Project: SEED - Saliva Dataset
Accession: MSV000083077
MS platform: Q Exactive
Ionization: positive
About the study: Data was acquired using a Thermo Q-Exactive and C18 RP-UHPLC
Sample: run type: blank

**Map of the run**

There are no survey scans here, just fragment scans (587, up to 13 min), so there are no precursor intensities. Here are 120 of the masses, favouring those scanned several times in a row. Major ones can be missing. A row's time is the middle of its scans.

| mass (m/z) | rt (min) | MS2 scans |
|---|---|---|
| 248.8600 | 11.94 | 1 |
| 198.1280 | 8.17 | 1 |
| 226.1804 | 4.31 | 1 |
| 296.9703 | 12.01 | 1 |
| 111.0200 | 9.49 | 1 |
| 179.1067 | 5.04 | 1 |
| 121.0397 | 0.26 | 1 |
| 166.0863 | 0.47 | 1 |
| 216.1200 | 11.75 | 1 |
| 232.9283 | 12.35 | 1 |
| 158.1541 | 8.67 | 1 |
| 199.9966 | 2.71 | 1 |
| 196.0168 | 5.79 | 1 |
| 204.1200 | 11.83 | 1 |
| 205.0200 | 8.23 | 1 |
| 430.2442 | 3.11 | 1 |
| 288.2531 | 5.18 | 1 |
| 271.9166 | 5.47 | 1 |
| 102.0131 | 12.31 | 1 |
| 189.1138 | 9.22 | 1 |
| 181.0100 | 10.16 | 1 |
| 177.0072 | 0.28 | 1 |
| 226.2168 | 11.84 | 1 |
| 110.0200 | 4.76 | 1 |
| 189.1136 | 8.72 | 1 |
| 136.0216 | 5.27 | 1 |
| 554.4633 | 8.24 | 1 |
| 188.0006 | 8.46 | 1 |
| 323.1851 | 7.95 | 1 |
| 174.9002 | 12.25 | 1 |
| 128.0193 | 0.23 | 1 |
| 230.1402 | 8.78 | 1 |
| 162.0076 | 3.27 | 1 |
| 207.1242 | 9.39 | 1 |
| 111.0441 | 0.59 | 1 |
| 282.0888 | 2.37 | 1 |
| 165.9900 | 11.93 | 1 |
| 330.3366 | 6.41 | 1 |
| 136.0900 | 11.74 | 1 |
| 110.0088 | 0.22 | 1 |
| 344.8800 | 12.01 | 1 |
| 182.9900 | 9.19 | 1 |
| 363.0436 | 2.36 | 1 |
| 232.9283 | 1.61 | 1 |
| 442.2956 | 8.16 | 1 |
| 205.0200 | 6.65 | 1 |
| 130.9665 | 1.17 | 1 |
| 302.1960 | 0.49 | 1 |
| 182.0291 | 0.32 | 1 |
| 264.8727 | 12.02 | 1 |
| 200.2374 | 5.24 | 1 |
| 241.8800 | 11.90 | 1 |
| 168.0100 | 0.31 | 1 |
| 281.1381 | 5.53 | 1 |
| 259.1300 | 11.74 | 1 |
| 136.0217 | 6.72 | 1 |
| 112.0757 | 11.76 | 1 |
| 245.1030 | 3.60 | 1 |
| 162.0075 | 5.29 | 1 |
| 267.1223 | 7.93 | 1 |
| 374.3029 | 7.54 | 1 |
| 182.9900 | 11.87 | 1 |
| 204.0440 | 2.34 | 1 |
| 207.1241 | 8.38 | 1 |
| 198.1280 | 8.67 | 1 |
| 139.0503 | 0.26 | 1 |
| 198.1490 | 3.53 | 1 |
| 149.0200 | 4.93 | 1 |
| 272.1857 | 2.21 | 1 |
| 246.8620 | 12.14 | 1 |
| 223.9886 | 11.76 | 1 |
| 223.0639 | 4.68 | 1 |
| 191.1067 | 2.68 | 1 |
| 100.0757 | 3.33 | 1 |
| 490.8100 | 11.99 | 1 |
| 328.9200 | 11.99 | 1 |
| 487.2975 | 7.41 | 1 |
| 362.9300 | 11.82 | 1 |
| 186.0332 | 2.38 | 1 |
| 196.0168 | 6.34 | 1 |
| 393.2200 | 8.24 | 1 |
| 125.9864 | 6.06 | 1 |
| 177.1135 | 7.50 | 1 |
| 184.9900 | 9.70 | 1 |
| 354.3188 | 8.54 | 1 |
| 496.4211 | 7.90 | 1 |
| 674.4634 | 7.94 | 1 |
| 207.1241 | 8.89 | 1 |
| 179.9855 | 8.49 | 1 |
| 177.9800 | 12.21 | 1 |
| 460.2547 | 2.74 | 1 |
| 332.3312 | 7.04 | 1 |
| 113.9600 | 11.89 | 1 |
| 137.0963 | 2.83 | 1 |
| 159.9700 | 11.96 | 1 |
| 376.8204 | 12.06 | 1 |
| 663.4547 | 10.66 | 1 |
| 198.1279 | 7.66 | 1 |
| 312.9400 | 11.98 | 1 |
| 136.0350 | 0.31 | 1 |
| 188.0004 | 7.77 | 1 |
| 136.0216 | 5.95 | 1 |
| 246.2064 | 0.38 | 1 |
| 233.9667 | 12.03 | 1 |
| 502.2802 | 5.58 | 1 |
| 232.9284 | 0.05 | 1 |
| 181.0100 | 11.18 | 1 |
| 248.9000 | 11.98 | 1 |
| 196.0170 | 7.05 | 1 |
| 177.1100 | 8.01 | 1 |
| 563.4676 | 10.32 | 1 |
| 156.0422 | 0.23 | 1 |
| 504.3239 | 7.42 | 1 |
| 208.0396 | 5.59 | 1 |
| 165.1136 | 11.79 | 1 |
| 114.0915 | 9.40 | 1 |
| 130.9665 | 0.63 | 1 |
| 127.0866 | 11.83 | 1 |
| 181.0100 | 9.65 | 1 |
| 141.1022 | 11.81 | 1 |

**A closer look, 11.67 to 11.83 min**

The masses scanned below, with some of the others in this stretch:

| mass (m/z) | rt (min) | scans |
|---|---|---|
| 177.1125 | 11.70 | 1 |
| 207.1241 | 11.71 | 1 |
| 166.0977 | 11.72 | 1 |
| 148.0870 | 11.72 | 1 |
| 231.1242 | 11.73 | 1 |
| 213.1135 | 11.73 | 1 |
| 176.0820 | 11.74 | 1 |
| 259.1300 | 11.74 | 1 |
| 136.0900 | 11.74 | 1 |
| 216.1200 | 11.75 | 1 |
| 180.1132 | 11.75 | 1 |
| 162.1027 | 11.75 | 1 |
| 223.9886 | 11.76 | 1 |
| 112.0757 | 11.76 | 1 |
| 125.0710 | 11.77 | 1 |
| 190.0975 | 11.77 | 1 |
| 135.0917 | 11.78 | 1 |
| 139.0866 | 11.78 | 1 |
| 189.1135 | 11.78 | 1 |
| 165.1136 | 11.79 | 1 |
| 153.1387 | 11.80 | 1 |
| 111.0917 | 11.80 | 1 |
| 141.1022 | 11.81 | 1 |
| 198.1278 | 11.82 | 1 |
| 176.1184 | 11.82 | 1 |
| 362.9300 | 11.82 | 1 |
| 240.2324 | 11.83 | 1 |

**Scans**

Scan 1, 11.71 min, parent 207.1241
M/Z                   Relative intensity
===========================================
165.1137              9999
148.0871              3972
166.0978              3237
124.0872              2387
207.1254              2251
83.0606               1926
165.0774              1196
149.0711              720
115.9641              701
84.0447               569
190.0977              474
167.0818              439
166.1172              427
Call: Assigned ions: 166.0978 C8H12N3O+, 165.1137 C8H13N4+, 148.0871 C8H10N3+. Composition C10H15N4O+; not identified further. (p = 1.00)

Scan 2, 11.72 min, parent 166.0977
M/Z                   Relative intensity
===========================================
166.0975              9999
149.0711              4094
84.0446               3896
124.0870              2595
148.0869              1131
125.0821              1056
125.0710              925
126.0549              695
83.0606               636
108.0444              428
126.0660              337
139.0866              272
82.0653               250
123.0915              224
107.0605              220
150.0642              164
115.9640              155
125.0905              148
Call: Assigned ions: 149.0711 C8H9N2O+, 148.0869 C8H10N3+, 125.0710 C6H9N2O+, 124.0870 C6H10N3+, 84.0446 C4H6NO+, 83.0606 C4H7N2+. Composition C8H12N3O+; not identified further. (p = 1.00)

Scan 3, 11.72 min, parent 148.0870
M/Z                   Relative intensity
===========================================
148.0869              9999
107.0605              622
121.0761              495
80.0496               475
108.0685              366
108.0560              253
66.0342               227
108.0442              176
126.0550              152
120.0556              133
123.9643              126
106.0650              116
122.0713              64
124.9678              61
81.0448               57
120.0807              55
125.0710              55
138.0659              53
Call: Fragments: 121.0761 C7H9N2+, 107.0605 C6H7N2+, 80.0496 C5H6N+. Composition C8H10N3+; not identified further. May be an in-source fragment. (p = 1.00)

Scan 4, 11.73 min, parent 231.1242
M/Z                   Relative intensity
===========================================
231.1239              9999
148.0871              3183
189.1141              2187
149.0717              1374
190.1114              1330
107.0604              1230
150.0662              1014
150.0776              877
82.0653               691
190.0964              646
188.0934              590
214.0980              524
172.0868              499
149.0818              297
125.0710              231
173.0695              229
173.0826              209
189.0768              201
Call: Fragments: 189.1141 C10H13N4+, 149.0717 C8H9N2O+, 148.0871 C8H10N3+. Ion C12H15N4O+, likely [M+H]+ of C12H14N4O; structure open. (p = 0.74)

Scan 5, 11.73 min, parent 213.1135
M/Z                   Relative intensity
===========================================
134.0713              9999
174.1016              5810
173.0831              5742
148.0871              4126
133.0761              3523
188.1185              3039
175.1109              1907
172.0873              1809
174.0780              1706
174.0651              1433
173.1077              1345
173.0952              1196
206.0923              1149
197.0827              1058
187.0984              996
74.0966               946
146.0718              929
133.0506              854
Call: Composition C12H13N4+; not identified further. Another ion of the same compound would help confirm this. (p = 0.96)

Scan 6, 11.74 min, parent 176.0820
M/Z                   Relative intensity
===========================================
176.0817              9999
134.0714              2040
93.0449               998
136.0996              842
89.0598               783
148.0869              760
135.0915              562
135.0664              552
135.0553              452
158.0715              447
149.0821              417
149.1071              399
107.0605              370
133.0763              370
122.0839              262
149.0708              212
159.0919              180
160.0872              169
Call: Assigned product ions: 148.0869 C8H10N3+, 135.0553 C7H7N2O+, 134.0714 C7H8N3+, 93.0449 C5H5N2+. Composition C9H10N3O+; not identified further. (p = 0.99)

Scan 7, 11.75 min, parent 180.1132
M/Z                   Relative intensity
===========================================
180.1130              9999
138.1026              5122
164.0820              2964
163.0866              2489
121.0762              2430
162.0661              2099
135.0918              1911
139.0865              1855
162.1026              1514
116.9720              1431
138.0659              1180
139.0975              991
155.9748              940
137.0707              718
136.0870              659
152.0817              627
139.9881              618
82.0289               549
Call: Fragments: 164.0820 C8H10N3O+, 163.0866 C9H11N2O+, 139.0865 C7H11N2O+, 138.1026 C7H12N3+, 135.0918 C8H11N2+, 121.0762 C7H9N2+. Composition C9H14N3O+; not identified further. (p = 0.99)

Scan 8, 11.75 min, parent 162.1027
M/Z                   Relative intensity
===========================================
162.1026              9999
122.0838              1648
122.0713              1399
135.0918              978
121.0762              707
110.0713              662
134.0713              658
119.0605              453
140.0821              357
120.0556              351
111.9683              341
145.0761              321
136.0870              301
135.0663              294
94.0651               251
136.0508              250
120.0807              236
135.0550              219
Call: Assigned ions: 135.0918 C8H11N2+, 134.0713 C7H8N3+, 122.0713 C6H8N3+, 121.0762 C7H9N2+, 119.0605 C7H7N2+, 110.0713 C5H8N3+. Composition C9H12N3+; not identified further. (p = 1.00)

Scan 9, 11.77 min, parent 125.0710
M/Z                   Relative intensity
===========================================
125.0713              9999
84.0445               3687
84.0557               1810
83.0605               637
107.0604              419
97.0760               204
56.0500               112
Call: Fragment formulas: 107.0604 C6H7N2+, 84.0445 C4H6NO+, 83.0605 C4H7N2+. Composition C6H9N2O+; not identified further. (p = 1.00) Likely class: Diazines.

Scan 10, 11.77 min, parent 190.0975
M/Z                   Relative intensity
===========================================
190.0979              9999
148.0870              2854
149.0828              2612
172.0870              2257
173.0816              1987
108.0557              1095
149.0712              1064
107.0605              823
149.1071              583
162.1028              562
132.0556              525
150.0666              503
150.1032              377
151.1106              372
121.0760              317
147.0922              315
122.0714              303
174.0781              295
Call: Composition C10H12N3O+; not identified further. (p = 1.00)

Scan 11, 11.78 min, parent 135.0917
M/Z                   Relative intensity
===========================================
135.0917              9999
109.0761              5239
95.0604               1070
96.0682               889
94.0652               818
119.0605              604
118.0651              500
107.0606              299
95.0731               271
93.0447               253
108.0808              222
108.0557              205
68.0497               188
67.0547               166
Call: Composition C8H11N2+; not identified further. (p = 1.00)

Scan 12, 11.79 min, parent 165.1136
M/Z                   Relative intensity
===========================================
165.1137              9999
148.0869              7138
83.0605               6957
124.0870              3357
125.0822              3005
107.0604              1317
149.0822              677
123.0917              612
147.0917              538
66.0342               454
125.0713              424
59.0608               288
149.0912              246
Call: Fragment formulas: 148.0869 C8H10N3+, 83.0605 C4H7N2+. Composition C8H13N4+; not identified further. (p = 1.00)

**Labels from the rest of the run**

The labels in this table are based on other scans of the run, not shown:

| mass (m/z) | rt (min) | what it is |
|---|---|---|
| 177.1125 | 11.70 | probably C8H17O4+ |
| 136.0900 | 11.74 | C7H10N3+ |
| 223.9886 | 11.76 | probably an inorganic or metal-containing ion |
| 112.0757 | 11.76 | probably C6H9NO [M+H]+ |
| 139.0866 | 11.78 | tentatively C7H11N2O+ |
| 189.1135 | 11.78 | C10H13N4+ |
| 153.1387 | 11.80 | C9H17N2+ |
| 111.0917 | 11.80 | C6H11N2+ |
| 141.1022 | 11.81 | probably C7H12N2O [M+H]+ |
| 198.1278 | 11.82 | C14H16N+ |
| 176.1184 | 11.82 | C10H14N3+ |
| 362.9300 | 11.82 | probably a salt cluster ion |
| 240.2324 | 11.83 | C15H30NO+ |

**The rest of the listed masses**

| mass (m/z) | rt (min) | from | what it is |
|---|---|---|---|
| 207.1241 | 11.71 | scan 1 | C10H15N4O+ |
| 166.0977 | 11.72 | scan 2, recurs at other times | C8H12N3O+ (perhaps background, or a peak's tail) |
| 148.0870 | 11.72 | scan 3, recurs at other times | C8H10N3+ (perhaps background, or a peak's tail) |
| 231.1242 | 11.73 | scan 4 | probably C12H14N4O [M+H]+ |
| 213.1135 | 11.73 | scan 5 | probably C12H13N4+ |
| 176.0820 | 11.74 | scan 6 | C9H10N3O+ |
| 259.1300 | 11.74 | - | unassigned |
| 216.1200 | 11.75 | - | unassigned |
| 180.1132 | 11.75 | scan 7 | C9H14N3O+ |
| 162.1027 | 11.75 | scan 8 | C9H12N3+ |
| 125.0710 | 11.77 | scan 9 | C6H9N2O+ |
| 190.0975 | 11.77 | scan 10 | C10H12N3O+ |
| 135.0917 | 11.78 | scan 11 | C8H11N2+ |
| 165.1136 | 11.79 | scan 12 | C8H13N4+ |